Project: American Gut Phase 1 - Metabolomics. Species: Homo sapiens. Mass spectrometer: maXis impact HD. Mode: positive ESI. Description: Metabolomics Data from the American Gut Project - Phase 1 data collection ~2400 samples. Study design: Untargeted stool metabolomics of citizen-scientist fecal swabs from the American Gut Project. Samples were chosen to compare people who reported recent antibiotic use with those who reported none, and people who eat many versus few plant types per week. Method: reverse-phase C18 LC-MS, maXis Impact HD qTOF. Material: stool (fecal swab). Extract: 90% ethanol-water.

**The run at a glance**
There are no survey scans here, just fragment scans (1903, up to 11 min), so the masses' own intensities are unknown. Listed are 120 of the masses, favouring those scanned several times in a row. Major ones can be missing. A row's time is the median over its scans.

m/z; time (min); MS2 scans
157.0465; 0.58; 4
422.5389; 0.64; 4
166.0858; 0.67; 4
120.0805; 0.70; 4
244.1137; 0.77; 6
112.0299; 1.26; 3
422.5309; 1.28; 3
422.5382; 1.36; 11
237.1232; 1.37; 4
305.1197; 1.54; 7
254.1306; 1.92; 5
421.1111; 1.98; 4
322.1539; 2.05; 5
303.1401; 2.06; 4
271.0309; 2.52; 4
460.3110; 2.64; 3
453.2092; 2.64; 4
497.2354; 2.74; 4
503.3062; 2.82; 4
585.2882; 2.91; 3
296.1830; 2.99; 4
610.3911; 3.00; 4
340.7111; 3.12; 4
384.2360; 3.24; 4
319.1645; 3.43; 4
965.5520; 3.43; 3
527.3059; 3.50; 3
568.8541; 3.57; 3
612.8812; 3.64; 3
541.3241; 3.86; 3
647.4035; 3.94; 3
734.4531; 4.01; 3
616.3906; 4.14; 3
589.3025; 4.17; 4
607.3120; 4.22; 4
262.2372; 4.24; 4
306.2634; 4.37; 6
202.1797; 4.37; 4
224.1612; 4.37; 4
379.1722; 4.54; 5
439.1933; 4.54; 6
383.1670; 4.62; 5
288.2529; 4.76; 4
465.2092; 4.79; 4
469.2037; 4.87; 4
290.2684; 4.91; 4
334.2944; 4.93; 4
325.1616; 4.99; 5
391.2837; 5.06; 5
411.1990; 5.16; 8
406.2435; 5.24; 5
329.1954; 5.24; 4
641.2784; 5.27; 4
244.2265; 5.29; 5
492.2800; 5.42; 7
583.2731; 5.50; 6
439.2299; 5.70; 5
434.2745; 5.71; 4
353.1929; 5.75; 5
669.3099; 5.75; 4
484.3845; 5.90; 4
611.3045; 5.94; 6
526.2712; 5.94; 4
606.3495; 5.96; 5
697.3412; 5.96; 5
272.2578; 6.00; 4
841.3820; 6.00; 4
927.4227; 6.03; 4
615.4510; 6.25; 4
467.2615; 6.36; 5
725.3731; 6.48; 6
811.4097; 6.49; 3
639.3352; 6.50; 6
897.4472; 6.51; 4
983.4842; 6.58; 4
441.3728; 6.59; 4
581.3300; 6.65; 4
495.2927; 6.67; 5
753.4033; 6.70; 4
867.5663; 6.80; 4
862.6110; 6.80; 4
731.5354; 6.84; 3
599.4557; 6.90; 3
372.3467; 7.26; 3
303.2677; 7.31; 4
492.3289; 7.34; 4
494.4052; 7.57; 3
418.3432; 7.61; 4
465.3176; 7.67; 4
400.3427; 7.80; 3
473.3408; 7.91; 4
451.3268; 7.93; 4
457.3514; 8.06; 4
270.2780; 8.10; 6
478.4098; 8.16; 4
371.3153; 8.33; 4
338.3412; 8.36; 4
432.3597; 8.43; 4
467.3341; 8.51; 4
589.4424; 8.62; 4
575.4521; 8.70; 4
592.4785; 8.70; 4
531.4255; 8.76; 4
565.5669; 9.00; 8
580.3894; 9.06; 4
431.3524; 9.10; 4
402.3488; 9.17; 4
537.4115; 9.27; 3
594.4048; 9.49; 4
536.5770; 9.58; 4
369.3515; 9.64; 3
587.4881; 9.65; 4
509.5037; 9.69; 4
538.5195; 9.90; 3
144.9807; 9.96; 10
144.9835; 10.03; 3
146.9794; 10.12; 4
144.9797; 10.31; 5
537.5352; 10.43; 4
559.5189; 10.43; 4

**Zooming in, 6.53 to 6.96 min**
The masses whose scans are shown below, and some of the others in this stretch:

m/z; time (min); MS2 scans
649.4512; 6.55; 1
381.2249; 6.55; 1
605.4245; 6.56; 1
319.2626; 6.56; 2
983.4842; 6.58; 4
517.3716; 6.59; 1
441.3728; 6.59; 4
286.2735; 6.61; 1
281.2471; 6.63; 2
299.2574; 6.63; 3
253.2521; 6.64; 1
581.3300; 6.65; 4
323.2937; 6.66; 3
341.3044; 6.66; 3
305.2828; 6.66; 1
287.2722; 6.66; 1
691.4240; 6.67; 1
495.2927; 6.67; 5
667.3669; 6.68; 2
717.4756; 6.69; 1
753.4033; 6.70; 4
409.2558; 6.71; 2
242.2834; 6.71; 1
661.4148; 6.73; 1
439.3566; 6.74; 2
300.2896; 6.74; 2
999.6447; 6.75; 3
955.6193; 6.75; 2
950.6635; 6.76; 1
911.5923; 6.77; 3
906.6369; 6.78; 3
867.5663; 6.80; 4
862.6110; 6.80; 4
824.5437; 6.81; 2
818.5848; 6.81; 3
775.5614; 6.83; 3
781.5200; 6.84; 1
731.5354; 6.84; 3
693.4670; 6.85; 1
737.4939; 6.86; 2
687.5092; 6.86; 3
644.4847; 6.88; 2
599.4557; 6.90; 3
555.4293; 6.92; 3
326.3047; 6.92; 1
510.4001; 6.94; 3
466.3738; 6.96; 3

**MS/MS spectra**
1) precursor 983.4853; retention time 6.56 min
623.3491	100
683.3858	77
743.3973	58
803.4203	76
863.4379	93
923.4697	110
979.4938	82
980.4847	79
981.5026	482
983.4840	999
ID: Ion formula probably C47H76NaO20+. A better scan would help confirm this.

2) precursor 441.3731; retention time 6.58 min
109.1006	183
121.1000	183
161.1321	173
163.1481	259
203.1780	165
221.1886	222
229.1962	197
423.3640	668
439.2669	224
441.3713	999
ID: Ion C30H49O2+, likely [M+H]+ of C30H48O2; structure open. Confidence 0.79.
Peaks:
- 109.1006 C8H13+
- 121.1000 C9H13+
- 161.1321 C12H17+
- 163.1481 C12H19+
- 203.1780 C15H23+
- 221.1886 C15H25O+
- 441.3713 precursor

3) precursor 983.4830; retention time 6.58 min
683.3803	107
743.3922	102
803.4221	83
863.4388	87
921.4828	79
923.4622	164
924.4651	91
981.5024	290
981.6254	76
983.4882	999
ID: Precursor loses C2H4O2 to 923.4622, C6H12O6 to 803.4221.

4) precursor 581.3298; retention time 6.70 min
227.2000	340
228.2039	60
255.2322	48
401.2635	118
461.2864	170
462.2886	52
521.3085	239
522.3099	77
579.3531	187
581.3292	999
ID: Ion formula probably C31H49O10+. A better scan would help confirm this. Confidence 0.76.
Peaks:
- 227.2000 C14H27O2+
- 255.2322 C16H31O2+
- 461.2864 C27H41O6+ (loss of C4H8O4)
- 521.3085 C29H45O8+ (loss of C2H4O2)
- 581.3292 precursor

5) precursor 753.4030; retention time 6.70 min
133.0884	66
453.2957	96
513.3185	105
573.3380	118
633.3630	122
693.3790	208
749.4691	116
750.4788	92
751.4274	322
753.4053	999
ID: Precursor loses C2H4O2 to 693.3790, C6H12O6 to 573.3380.

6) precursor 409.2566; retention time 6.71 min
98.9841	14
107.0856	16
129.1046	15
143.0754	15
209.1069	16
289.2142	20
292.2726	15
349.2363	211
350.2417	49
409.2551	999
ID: Ion formula probably C21H38NaO6+. A better scan would help confirm this. Confidence 0.81.
Peaks:
- 107.0856 C8H11+
- 409.2551 precursor

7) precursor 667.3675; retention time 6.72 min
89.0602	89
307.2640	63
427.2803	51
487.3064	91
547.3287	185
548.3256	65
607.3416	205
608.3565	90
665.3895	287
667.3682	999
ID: Low-mass fragments fit 89.0602 C4H9O2+.

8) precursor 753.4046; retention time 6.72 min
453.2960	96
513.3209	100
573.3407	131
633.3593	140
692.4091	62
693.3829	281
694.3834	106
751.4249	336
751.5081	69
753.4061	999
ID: Precursor loses C2H4O2 to 693.3829, C6H12O6 to 573.3407.

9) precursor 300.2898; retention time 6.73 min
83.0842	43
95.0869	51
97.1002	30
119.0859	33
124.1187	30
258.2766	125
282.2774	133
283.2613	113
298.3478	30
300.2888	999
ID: Tentatively Palmitoylethanolamide, CCCCCCCCCCCCCCCC(=O)NCCO or a related isomer (C18H37NO2, [M+H]+).

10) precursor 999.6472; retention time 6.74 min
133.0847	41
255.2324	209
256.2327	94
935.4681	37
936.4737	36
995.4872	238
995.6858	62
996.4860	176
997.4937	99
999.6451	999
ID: Ion formula probably C48H96NaO19+. This ion alone may not settle the call.

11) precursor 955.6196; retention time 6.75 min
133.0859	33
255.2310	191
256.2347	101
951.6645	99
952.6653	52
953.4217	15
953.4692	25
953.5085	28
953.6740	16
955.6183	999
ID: The ion is C46H92NaO18+. This ion alone may not settle the call.

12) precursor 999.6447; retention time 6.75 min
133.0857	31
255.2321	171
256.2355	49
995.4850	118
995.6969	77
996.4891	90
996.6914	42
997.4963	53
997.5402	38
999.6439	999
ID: Ion formula probably C48H96NaO19+. This ion alone may not settle the call.

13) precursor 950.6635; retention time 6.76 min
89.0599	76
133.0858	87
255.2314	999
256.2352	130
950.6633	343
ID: Likely CCCCCCCCCCCCCC(=O)OCCOCCOCCOCCOCCOCCOCCOCCOCCOCCOCCOCCOCCOCCOCCOCCO or a close isomer (C46H92O18, [M+NH4]+). Confidence 0.74.
Peaks:
- 89.0599 C4H9O2+
- 133.0858 C6H13O3+
- 255.2314 C16H31O2+
- 950.6633 precursor

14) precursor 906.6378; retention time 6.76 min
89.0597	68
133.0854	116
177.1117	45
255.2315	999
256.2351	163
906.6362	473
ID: Likely CCCCCCCCCCCCCC(=O)OCCOCCOCCOCCOCCOCCOCCOCCOCCOCCOCCOCCOCCOCCOCCO or a close isomer (C44H88O17, [M+NH4]+). Confidence 0.78.
Peaks:
- 89.0597 C4H9O2+
- 133.0854 C6H13O3+
- 177.1117 C8H17O4+
- 255.2315 C16H31O2+
- 906.6362 precursor

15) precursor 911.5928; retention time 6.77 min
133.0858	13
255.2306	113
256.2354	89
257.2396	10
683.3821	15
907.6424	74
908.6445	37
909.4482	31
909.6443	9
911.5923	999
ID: Comes out with scan 14, and together they fit one molecule, C44H88O17, as [M+NH4]+ there and [M+Na]+ here. Likely CCCCCCCCCCCCCC(=O)OCCOCCOCCOCCOCCOCCOCCOCCOCCOCCOCCOCCOCCOCCOCCO or a close isomer (C44H88O17, [M+Na]+).

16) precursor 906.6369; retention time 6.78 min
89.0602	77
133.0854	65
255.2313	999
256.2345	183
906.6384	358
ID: Likely CCCCCCCCCCCCCC(=O)OCCOCCOCCOCCOCCOCCOCCOCCOCCOCCOCCOCCOCCOCCOCCO or a close isomer (C44H88O17, [M+NH4]+). Confidence 0.78. Likely class: Fatty Acyls.
Peaks:
- 89.0602 C4H9O2+
- 133.0854 C6H13O3+
- 255.2313 C16H31O2+
- 906.6384 precursor

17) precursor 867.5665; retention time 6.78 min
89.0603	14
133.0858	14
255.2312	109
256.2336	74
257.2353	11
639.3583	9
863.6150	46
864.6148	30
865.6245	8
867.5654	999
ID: Ion formula probably C42H84NaO16+. This ion alone may not settle the call.

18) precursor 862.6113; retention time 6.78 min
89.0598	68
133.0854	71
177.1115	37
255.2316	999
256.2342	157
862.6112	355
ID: Likely CCCCCCCCCCCCCC(=O)OCCOCCOCCOCCOCCOCCOCCOCCOCCOCCOCCOCCOCCOCCO or a close isomer (C42H84O16, [M+NH4]+). Confidence 0.78.
Peaks:
- 89.0598 C4H9O2+
- 133.0854 C6H13O3+
- 255.2316 C16H31O2+
- 862.6112 precursor

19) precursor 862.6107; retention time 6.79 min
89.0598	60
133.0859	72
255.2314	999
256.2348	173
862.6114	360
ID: Likely CCCCCCCCCCCCCC(=O)OCCOCCOCCOCCOCCOCCOCCOCCOCCOCCOCCOCCOCCOCCO or a close isomer (C42H84O16, [M+NH4]+). Confidence 0.78.
Peaks:
- 89.0598 C4H9O2+
- 133.0859 C6H13O3+
- 255.2314 C16H31O2+
- 862.6114 precursor

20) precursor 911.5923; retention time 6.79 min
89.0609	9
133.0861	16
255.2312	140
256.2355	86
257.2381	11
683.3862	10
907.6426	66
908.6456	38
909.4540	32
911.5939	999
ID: Comes out with scan 14, and the two masses fit one molecule, C44H88O17, as [M+NH4]+ there and [M+Na]+ here. Likely CCCCCCCCCCCCCC(=O)OCCOCCOCCOCCOCCOCCOCCOCCOCCOCCOCCOCCOCCOCCOCCO or a close isomer (C44H88O17, [M+Na]+).

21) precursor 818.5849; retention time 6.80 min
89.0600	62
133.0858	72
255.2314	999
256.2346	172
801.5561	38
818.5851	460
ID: Likely CCCCCCCCCCCCCC(=O)OCCOCCOCCOCCOCCOCCOCCOCCOCCOCCOCCOCCOCCO or a close isomer (C40H80O15, [M+NH4]+). Confidence 0.78.
Peaks:
- 89.0600 C4H9O2+
- 133.0858 C6H13O3+
- 255.2314 C16H31O2+
- 818.5851 precursor

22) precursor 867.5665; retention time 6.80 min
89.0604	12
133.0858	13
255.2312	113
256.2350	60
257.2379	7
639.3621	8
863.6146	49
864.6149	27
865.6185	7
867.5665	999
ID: Appears at about the same time as scan 18, and the two masses fit one molecule, C42H84O16, as [M+NH4]+ there and [M+Na]+ here. Likely CCCCCCCCCCCCCC(=O)OCCOCCOCCOCCOCCOCCOCCOCCOCCOCCOCCOCCOCCOCCO or a close isomer (C42H84O16, [M+Na]+). This ion alone may not settle the call. Confidence 0.73.
Peaks:
- 89.0604 C4H9O2+
- 133.0858 C6H13O3+
- 255.2312 C16H31O2+
- 867.5665 precursor

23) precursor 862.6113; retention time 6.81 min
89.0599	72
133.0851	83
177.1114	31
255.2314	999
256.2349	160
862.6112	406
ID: Likely CCCCCCCCCCCCCC(=O)OCCOCCOCCOCCOCCOCCOCCOCCOCCOCCOCCOCCOCCOCCO or a close isomer (C42H84O16, [M+NH4]+). Confidence 0.78.
Peaks:
- 89.0599 C4H9O2+
- 133.0851 C6H13O3+
- 255.2314 C16H31O2+
- 862.6112 precursor

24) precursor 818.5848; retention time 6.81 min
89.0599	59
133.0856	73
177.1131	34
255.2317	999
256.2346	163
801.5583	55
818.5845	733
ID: Likely CCCCCCCCCCCCCC(=O)OCCOCCOCCOCCOCCOCCOCCOCCOCCOCCOCCOCCOCCO or a close isomer (C40H80O15, [M+NH4]+). Confidence 0.78. Likely class: Fatty Acyls.
Peaks:
- 89.0599 C4H9O2+
- 133.0856 C6H13O3+
- 255.2317 C16H31O2+
- 801.5583 C40H81O15+ (loss of NH3)
- 818.5845 precursor

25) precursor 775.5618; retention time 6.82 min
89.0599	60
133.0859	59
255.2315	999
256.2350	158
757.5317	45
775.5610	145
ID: Ion formula probably C39H81O14+. The selected precursor is its M+2 isotope peak. Confidence 0.60.

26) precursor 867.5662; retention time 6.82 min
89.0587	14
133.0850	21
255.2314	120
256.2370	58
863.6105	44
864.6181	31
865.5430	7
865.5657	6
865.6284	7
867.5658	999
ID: Appears at about the same time as scan 18, and the two masses fit one molecule, C42H84O16, as [M+NH4]+ there and [M+Na]+ here. Likely CCCCCCCCCCCCCC(=O)OCCOCCOCCOCCOCCOCCOCCOCCOCCOCCOCCOCCOCCOCCO or a close isomer (C42H84O16, [M+Na]+). Confidence 0.73. Likely class: Fatty Acyls. This ion alone may not settle the call.
Peaks:
- 89.0587 C4H9O2+
- 133.0850 C6H13O3+
- 255.2314 C16H31O2+
- 867.5658 precursor

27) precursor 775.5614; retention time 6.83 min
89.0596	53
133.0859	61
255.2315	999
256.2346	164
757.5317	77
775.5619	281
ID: Ion formula probably C39H81O14+. The selected precursor is its M+2 isotope peak. Confidence 0.65.

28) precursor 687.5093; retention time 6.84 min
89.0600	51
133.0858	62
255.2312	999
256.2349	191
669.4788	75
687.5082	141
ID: Ion formula probably C35H73O12+. The selected precursor is its M+2 isotope peak. Confidence 0.65.

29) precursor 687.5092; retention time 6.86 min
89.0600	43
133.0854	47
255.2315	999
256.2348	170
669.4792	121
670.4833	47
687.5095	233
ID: Ion formula probably C35H73O12+. The selected precursor is its M+2 isotope peak. Confidence 0.72.

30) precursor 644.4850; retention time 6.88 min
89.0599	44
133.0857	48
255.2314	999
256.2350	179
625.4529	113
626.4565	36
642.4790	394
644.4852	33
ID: Ion formula probably C34H71KNO7+. This ion alone may not settle the call. Confidence 0.72.
Peaks:
- 255.2314 C16H31O2+

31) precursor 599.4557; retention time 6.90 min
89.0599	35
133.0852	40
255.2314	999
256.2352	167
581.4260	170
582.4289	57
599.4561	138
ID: Ion formula probably C31H65O10+. The selected precursor is its M+2 isotope peak. Confidence 0.66.

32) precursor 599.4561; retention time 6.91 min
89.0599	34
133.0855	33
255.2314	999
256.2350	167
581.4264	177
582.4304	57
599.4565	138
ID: Ion formula probably C31H65O10+. The selected precursor is its M+2 isotope peak. Confidence 0.65.

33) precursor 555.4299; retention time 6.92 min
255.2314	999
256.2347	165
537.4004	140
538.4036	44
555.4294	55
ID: Ion formula probably C29H61O9+. The selected precursor is its M+2 isotope peak. Confidence 0.71.

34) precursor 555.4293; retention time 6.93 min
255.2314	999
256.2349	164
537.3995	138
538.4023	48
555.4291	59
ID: Ion formula probably C29H61O9+. The selected precursor is its M+2 isotope peak. Confidence 0.64.

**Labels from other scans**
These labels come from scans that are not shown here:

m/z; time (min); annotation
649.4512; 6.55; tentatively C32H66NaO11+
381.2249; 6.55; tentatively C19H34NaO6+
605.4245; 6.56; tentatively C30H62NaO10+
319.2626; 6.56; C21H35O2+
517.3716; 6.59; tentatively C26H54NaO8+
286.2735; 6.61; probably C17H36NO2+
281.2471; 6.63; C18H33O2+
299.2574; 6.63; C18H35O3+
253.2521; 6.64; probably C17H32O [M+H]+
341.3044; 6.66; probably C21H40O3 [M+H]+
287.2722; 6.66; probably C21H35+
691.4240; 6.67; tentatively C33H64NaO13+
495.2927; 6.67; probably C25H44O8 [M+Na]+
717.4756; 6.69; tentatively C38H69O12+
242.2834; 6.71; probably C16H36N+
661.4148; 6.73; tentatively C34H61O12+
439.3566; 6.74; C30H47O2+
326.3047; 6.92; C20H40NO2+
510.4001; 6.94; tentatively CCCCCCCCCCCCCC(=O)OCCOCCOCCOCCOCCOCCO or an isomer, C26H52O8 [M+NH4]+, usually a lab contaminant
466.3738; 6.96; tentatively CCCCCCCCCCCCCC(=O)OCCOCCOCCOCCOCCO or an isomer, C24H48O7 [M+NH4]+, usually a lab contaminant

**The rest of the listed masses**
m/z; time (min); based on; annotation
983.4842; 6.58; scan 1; tentatively C47H76NaO20+
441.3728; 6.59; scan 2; probably C30H48O2 [M+H]+
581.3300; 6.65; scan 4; tentatively C31H49O10+
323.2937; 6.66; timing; probably [M+H-H2O]+ of the molecule that gives 341.3044 (C21H40O3)
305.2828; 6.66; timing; probably [M+H-2H2O]+ of the molecule that gives 341.3044 (C21H40O3)
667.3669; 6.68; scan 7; unlabelled
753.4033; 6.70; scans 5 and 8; unlabelled
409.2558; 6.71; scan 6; tentatively C21H38NaO6+
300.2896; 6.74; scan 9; tentatively Palmitoylethanolamide or an isomer, C18H37NO2 [M+H]+
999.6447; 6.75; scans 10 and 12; tentatively C48H96NaO19+
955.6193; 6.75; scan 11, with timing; probably [M+Na]+ of the molecule that gives 950.6635 (C46H92O18), usually a lab contaminant
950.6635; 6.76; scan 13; likely CCCCCCCCCCCCCC(=O)OCCOCCOCCOCCOCCOCCOCCOCCOCCOCCOCCOCCOCCOCCOCCOCCO or an isomer, C46H92O18 [M+NH4]+, usually a lab contaminant
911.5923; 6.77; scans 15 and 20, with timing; probably [M+Na]+ of the molecule that gives 906.6369 (C44H88O17), usually a lab contaminant
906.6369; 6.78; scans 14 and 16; likely CCCCCCCCCCCCCC(=O)OCCOCCOCCOCCOCCOCCOCCOCCOCCOCCOCCOCCOCCOCCOCCO or an isomer, C44H88O17 [M+NH4]+, usually a lab contaminant
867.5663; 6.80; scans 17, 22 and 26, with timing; probably [M+Na]+ of the molecule that gives 862.6110 (C42H84O16), usually a lab contaminant
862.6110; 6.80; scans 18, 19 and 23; likely CCCCCCCCCCCCCC(=O)OCCOCCOCCOCCOCCOCCOCCOCCOCCOCCOCCOCCOCCOCCO or an isomer, C42H84O16 [M+NH4]+, usually a lab contaminant
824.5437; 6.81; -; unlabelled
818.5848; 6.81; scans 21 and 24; likely CCCCCCCCCCCCCC(=O)OCCOCCOCCOCCOCCOCCOCCOCCOCCOCCOCCOCCOCCO or an isomer, C40H80O15 [M+NH4]+, usually a lab contaminant
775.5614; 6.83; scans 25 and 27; perhaps an isotope peak of C39H81O14+
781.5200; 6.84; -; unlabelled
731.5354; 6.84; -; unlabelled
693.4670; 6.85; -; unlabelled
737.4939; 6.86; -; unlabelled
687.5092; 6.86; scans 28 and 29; perhaps an isotope peak of C35H73O12+
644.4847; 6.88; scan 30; tentatively C34H71KNO7+
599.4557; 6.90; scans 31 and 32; perhaps an isotope peak of C31H65O10+
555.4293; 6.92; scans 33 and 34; perhaps an isotope peak of C29H61O9+

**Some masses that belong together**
- At 6.66 min, 3 masses probably come from one molecule, C21H40O3: 341.3044 [M+H]+, 323.2937 [M+H-H2O]+ and 305.2828 [M+H-2H2O]+.
- At 6.76 min, 2 masses probably come from one molecule, likely CCCCCCCCCCCCCC(=O)OCCOCCOCCOCCOCCOCCOCCOCCOCCOCCOCCOCCOCCOCCOCCOCCO or an isomer (C46H92O18), usually a lab contaminant: 950.6635 [M+NH4]+ and 955.6193 [M+Na]+.
- At 6.78 min, 2 masses probably come from one molecule, likely CCCCCCCCCCCCCC(=O)OCCOCCOCCOCCOCCOCCOCCOCCOCCOCCOCCOCCOCCOCCOCCO or an isomer (C44H88O17), usually a lab contaminant: 906.6369 [M+NH4]+ and 911.5923 [M+Na]+.
- At 6.80 min, 2 masses probably come from one molecule, likely CCCCCCCCCCCCCC(=O)OCCOCCOCCOCCOCCOCCOCCOCCOCCOCCOCCOCCOCCOCCO or an isomer (C42H84O16), usually a lab contaminant: 862.6110 [M+NH4]+ and 867.5663 [M+Na]+.